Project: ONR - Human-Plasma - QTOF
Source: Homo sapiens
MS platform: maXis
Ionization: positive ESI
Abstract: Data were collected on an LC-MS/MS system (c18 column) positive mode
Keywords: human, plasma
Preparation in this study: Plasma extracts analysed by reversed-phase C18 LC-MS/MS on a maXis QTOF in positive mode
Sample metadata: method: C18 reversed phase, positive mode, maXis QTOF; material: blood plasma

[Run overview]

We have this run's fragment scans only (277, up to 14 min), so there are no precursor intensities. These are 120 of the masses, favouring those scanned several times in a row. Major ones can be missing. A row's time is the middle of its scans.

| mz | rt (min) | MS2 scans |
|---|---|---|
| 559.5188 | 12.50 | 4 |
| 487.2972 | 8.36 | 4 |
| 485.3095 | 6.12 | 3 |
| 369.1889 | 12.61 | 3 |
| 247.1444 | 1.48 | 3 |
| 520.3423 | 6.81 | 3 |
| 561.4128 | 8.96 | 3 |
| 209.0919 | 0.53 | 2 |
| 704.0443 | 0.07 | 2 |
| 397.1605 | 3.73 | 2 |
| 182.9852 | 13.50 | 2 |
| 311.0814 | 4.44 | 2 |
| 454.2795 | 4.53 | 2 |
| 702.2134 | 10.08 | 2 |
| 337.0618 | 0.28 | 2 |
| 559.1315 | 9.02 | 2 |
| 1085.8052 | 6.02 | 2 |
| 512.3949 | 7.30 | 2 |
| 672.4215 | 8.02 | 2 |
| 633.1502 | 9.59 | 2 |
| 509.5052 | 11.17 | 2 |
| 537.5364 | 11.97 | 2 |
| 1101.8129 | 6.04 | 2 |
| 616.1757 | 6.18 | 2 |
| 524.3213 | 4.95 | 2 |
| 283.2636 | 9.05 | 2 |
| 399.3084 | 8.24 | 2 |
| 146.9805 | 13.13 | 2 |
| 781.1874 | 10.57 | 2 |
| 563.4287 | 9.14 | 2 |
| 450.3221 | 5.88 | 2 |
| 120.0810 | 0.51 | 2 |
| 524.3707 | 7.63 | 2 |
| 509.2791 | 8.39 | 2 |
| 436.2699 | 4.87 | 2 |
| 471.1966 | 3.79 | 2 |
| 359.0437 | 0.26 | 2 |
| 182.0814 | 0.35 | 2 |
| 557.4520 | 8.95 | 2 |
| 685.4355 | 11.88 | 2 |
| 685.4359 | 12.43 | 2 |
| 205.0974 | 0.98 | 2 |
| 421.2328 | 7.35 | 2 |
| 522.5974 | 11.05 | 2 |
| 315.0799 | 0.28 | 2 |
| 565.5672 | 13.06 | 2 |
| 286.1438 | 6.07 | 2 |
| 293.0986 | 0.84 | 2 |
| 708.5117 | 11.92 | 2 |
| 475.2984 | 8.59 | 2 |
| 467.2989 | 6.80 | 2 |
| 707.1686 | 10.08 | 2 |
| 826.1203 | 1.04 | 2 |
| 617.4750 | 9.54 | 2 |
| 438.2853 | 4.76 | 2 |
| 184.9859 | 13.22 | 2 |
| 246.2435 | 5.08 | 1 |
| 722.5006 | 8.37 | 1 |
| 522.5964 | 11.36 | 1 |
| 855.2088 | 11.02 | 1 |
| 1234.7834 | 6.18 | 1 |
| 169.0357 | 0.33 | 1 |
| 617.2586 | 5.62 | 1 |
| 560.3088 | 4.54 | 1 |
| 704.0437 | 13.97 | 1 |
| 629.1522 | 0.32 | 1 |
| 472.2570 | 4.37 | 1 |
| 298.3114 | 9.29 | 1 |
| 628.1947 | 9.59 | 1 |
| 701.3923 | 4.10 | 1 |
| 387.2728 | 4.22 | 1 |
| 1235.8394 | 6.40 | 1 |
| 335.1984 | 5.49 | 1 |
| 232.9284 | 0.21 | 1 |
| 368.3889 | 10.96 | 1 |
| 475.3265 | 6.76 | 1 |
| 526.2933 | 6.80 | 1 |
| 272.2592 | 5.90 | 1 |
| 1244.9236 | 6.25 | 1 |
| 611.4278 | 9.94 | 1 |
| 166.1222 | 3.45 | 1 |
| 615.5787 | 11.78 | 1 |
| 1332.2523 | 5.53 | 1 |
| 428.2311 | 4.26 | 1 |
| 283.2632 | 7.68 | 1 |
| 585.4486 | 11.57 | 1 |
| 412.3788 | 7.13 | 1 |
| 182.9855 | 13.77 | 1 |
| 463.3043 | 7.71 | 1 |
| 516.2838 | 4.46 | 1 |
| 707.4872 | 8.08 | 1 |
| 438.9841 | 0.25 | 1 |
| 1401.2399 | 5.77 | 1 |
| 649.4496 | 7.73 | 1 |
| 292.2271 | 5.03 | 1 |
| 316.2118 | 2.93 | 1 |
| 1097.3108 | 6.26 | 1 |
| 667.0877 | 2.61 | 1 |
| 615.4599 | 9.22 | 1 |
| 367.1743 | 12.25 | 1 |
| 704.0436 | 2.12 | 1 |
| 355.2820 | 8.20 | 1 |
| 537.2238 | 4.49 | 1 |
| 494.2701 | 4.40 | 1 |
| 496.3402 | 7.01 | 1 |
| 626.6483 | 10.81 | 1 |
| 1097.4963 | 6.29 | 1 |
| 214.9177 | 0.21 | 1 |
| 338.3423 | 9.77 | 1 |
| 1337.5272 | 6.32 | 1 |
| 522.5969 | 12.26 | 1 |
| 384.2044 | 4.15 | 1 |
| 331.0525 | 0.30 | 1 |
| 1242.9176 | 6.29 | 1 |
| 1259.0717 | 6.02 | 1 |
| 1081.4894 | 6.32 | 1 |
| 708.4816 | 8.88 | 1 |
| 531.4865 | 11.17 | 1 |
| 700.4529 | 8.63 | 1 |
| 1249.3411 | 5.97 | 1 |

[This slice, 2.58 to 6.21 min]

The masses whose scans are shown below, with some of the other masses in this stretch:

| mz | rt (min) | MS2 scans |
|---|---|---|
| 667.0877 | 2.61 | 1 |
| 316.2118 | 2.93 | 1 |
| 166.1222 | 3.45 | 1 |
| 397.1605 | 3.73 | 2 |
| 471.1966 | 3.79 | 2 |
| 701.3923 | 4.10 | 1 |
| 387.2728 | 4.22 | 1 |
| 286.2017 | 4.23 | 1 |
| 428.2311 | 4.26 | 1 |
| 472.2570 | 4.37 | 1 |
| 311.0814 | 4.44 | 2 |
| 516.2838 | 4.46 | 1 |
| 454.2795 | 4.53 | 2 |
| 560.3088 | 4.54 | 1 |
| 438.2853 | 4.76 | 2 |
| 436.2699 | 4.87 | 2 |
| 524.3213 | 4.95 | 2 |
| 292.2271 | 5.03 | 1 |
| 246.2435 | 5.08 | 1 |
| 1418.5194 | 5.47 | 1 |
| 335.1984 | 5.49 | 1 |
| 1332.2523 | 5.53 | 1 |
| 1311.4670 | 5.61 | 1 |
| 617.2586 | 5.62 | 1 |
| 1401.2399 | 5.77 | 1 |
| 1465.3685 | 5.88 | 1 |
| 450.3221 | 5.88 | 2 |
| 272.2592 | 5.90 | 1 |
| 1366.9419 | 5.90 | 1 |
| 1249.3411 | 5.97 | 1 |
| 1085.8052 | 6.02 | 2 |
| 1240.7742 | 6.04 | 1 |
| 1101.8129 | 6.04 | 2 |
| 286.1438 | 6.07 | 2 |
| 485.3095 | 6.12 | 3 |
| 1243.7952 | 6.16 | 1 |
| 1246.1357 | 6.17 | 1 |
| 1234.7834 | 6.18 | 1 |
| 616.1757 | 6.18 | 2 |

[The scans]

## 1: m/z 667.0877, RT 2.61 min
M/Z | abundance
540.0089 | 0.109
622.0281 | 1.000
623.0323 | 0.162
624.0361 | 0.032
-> Ion C25H23BrF3N8O6+; neutral C25H22BrF3N8O6, RDBE 17; structure open.
Fragment ions: 622.0281 C23H16BrF3N7O6+ (loss of C2H7N) | 540.0089 C18H13BrF2N7O6+

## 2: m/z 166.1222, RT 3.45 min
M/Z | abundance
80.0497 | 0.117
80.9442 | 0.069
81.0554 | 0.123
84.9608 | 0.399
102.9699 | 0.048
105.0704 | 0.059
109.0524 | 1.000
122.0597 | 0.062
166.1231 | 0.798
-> Composition C10H16NO+; not identified further.
Fragment ions: 166.1231 precursor | 122.0597 C7H8NO+ (loss of C3H8) | 109.0524 C6H7NO+• | 105.0704 C8H9+ (loss of C2H7NO) | 80.0497 C5H6N+ (loss of C5H10O)

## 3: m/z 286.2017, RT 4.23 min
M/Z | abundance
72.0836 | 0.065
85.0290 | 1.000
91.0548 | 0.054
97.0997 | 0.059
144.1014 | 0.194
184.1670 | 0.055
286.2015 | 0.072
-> Composition C15H28NO4+; not identified further. Class: Fatty Acyls.
Fragment ions: 286.2015 precursor | 144.1014 C7H14NO2+ | 91.0548 C7H7+ | 85.0290 C4H5O2+

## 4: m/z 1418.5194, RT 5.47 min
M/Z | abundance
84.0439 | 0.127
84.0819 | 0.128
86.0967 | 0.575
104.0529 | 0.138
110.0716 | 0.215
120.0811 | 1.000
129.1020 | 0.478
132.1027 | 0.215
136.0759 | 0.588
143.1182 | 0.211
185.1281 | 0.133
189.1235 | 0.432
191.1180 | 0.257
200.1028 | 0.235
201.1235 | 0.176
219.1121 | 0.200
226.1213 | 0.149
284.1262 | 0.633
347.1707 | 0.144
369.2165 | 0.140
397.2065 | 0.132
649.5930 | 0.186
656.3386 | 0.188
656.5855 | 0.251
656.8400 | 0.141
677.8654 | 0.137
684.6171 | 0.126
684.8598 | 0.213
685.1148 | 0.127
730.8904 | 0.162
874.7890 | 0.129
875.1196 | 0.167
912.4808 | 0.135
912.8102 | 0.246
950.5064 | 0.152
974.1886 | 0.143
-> Low-mass fragments fit 143.1182 C7H15N2O+, 136.0759 C8H10NO+, 132.1027 C6H14NO2+, 120.0811 C8H10N+, 110.0716 C5H8N3+, 86.0967 C5H12N+, 84.0439 C4H6NO+. Possible markers: 136.0759 (tyrosine immonium), 120.0811 (phenylalanine immonium), 110.0716 (histidine immonium).

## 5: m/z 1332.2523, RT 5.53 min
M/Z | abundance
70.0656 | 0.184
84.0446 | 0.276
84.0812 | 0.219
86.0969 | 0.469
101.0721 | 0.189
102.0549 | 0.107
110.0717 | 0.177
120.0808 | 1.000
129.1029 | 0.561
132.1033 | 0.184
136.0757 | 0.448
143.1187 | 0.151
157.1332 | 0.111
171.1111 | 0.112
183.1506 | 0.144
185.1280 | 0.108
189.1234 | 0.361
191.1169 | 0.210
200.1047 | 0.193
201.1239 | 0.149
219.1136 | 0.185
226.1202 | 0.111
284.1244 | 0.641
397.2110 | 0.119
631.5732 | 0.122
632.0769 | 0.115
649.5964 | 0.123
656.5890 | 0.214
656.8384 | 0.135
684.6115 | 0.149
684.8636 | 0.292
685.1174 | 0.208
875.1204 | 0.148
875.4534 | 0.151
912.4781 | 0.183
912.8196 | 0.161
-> Low-mass fragments fit 143.1187 C7H15N2O+, 136.0757 C8H10NO+, 129.1029 C6H13N2O+, 120.0808 C8H10N+, 110.0717 C5H8N3+, 102.0549 C4H8NO2+, 86.0969 C5H12N+, 84.0812 C5H10N+, 84.0446 C4H6NO+, 70.0656 C4H8N+. Possible markers: 136.0757 (tyrosine immonium), 120.0808 (phenylalanine immonium), 110.0717 (histidine immonium).

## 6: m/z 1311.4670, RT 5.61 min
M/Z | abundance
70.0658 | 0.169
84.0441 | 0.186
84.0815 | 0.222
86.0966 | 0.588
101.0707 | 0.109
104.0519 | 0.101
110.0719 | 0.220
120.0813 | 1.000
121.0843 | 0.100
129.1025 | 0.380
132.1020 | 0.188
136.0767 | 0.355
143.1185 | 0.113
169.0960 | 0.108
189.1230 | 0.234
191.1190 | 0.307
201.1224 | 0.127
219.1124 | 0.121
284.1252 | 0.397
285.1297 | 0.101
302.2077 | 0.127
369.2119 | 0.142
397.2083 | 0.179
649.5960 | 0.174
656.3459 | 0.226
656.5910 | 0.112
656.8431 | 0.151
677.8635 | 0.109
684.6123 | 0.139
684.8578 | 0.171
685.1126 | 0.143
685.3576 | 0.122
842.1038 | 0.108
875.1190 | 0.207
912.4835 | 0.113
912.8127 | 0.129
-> Low-mass fragments fit 143.1185 C7H15N2O+, 132.1020 C6H14NO2+, 129.1025 C6H13N2O+, 120.0813 C8H10N+, 101.0707 C4H9N2O+, 86.0966 C5H12N+, 84.0815 C5H10N+, 84.0441 C4H6NO+, 70.0658 C4H8N+. Possible markers: 120.0813 (phenylalanine immonium), 86.0966 (leucine or isoleucine immonium), 84.0815 (lysine or pipecolate immonium).

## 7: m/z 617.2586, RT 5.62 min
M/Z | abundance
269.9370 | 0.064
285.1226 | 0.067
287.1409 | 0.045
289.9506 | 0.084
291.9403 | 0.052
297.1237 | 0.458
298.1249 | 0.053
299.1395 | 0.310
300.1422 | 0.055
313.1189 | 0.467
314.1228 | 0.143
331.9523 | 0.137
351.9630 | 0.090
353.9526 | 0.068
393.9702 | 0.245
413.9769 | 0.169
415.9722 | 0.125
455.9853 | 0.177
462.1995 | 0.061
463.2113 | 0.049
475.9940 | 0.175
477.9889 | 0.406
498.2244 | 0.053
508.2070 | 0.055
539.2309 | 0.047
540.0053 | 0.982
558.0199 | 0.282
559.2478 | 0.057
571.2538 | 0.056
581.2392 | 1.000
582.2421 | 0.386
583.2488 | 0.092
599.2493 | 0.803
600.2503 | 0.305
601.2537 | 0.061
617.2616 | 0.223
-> Tentative composition C33H37N4O8+.

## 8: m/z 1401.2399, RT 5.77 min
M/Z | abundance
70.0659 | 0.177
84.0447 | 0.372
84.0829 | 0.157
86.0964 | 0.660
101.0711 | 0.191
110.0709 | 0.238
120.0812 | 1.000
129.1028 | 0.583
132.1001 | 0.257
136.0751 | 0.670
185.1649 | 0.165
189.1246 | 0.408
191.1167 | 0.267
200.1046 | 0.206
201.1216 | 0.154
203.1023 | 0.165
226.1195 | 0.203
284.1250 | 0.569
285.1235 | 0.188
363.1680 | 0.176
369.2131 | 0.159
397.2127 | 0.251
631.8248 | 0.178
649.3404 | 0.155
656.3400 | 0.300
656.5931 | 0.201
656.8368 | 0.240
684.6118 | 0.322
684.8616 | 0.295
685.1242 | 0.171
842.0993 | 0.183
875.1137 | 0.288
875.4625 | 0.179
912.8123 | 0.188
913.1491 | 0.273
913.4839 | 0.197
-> Low-mass fragments fit 129.1028 C6H13N2O+, 120.0812 C8H10N+, 110.0709 C5H8N3+, 101.0711 C4H9N2O+, 86.0964 C5H12N+, 84.0447 C4H6NO+, 70.0659 C4H8N+. Possible markers: 120.0812 (phenylalanine immonium), 110.0709 (histidine immonium), 86.0964 (leucine or isoleucine immonium).

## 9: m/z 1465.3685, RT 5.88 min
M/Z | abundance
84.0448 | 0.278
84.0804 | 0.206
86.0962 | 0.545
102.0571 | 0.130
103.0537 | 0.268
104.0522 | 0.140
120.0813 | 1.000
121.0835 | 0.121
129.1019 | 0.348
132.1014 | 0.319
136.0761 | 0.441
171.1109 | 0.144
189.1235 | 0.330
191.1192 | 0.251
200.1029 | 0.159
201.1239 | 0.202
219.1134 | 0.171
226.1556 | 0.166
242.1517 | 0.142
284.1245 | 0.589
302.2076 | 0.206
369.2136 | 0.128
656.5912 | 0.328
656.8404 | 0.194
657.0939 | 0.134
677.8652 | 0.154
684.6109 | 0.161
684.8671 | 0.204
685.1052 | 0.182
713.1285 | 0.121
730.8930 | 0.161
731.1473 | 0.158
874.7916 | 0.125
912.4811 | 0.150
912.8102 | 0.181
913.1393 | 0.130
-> Low-mass fragments fit 136.0761 C8H10NO+, 120.0813 C8H10N+, 86.0962 C5H12N+, 84.0804 C5H10N+, 84.0448 C4H6NO+. Possible markers: 136.0761 (tyrosine immonium), 120.0813 (phenylalanine immonium), 86.0962 (leucine or isoleucine immonium).

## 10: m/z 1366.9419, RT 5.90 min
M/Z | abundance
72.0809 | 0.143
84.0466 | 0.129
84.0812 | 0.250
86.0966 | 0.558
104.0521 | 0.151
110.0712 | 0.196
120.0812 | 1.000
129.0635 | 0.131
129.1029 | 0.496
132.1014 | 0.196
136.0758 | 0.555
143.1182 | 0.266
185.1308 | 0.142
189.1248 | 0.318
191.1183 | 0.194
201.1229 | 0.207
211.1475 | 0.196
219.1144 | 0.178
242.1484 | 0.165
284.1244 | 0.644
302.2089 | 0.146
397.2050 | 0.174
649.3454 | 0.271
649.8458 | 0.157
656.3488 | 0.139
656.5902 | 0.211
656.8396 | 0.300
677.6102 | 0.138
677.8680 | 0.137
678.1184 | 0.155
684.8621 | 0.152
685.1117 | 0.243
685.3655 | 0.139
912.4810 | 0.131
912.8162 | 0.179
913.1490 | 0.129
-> Low-mass fragments fit 143.1182 C7H15N2O+, 136.0758 C8H10NO+, 129.1029 C6H13N2O+, 120.0812 C8H10N+, 110.0712 C5H8N3+, 86.0966 C5H12N+, 84.0812 C5H10N+, 72.0809 C4H10N+. Possible markers: 136.0758 (tyrosine immonium), 120.0812 (phenylalanine immonium), 110.0712 (histidine immonium).

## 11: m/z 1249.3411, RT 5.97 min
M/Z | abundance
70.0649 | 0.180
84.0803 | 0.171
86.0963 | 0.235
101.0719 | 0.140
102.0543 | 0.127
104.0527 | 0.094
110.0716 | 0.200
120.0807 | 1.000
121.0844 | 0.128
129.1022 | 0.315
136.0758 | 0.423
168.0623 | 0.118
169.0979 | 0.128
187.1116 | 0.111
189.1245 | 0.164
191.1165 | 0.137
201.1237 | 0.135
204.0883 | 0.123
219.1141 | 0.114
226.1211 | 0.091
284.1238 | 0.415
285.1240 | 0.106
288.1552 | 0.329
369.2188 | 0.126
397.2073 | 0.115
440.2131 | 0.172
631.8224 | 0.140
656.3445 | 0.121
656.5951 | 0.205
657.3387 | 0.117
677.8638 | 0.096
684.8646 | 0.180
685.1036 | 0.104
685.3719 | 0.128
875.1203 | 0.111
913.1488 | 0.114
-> Low-mass fragments fit 169.0979 C8H13N2O2+, 136.0758 C8H10NO+, 129.1022 C6H13N2O+, 120.0807 C8H10N+, 110.0716 C5H8N3+, 86.0963 C5H12N+, 84.0803 C5H10N+, 70.0649 C4H8N+. Possible markers: 136.0758 (tyrosine immonium), 120.0807 (phenylalanine immonium), 110.0716 (histidine immonium).

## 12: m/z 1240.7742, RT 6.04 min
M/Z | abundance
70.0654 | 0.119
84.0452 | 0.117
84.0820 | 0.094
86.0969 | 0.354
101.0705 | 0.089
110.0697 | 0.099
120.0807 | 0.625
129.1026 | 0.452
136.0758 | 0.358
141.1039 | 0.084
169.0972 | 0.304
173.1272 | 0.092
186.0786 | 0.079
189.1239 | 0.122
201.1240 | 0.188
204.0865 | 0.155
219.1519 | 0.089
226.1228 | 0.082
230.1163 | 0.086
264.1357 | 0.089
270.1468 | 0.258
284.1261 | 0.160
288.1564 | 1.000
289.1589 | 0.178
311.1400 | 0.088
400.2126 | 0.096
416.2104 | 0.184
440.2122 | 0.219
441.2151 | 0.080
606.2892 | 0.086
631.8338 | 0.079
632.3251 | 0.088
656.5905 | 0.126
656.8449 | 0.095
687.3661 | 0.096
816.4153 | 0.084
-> Low-mass fragments fit 136.0758 C8H10NO+, 129.1026 C6H13N2O+, 120.0807 C8H10N+, 101.0705 C4H9N2O+, 86.0969 C5H12N+, 84.0452 C4H6NO+, 70.0654 C4H8N+. Possible markers: 136.0758 (tyrosine immonium), 120.0807 (phenylalanine immonium), 86.0969 (leucine or isoleucine immonium).

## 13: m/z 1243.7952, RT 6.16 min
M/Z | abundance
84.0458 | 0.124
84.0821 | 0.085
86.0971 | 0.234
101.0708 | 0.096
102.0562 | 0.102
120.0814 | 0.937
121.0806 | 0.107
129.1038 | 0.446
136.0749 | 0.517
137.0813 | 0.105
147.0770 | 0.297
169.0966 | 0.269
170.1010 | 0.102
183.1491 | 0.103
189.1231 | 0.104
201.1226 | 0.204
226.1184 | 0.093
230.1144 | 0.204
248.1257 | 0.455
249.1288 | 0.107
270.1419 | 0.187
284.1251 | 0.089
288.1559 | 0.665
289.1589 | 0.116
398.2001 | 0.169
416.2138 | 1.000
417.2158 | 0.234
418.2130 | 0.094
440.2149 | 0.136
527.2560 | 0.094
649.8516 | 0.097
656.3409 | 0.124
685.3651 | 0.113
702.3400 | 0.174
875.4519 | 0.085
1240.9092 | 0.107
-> Low-mass fragments fit 147.0770 C5H11N2O3+, 137.0813 C5H13O4+, 120.0814 C8H10N+, 101.0708 C4H9N2O+, 86.0971 C5H12N+. Possible markers: 120.0814 (phenylalanine immonium), 86.0971 (leucine or isoleucine immonium).

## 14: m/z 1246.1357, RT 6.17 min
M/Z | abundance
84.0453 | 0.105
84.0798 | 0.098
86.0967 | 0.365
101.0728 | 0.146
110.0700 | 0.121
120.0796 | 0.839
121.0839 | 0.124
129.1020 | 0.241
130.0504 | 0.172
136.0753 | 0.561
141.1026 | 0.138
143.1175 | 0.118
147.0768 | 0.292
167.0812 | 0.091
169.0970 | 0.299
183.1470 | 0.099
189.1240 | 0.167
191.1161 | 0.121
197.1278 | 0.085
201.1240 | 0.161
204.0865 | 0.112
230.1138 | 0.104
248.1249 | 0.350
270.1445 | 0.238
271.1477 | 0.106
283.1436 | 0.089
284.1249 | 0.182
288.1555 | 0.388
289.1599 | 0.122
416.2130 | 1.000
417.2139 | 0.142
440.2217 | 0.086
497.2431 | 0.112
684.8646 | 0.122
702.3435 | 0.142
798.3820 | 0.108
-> Low-mass fragments fit 147.0768 C5H11N2O3+, 141.1026 C7H13N2O+, 130.0504 C5H8NO3+, 86.0967 C5H12N+. Possible markers: 86.0967 (leucine or isoleucine immonium).

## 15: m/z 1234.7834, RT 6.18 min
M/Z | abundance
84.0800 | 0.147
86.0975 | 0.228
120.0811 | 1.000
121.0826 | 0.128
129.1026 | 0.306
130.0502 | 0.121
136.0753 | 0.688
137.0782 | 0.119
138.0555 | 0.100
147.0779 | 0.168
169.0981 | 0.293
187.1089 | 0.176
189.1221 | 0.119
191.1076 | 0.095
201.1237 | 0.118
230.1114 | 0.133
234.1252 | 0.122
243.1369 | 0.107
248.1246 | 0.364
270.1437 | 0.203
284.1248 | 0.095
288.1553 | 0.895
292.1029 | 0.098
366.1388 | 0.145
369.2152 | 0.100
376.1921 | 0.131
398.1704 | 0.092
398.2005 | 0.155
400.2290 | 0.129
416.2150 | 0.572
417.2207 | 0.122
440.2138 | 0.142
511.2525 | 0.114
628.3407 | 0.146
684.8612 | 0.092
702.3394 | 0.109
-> Low-mass fragments fit 138.0555 C7H8NO2+, 130.0502 C5H8NO3+, 129.1026 C6H13N2O+, 120.0811 C8H10N+. Possible markers: 120.0811 (phenylalanine immonium).

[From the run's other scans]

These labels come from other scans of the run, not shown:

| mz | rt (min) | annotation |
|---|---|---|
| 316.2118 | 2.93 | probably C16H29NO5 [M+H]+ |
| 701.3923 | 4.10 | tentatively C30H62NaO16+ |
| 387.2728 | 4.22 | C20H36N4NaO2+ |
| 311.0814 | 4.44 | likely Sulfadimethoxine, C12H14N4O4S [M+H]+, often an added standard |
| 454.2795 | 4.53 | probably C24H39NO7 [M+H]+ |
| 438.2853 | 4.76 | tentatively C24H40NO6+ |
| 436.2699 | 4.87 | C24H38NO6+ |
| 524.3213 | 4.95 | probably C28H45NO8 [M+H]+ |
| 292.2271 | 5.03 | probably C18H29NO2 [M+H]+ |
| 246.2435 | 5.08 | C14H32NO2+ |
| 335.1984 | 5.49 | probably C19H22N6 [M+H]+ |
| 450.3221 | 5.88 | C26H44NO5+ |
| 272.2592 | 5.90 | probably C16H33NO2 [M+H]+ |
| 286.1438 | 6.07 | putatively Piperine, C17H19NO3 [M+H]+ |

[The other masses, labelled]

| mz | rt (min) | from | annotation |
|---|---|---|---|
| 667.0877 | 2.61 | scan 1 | C25H23BrF3N8O6+ |
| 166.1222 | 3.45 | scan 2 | C10H16NO+ |
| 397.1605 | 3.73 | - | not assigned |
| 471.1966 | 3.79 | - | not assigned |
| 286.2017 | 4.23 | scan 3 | C15H28NO4+ |
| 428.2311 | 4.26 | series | likely an ethoxylated polymer, one of a series 44.026 Da apart in neutral mass |
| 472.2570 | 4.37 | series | likely an ethoxylated polymer, one of a series 44.026 Da apart in neutral mass |
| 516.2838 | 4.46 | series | likely an ethoxylated polymer, one of a series 44.026 Da apart in neutral mass |
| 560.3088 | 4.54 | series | likely an ethoxylated polymer, one of a series 44.026 Da apart in neutral mass |
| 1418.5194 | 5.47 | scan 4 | not assigned |
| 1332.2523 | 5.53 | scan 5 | not assigned |
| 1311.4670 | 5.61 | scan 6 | not assigned |
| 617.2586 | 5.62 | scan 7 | tentatively C33H37N4O8+ |
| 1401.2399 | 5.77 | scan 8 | not assigned |
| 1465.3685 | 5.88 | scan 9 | not assigned |
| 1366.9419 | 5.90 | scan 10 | not assigned |
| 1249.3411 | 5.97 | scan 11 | not assigned |
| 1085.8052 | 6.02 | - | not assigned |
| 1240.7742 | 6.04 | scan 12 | not assigned |
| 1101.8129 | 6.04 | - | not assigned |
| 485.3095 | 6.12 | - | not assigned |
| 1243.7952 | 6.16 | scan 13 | not assigned |
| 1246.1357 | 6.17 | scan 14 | not assigned |
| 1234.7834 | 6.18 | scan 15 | not assigned |
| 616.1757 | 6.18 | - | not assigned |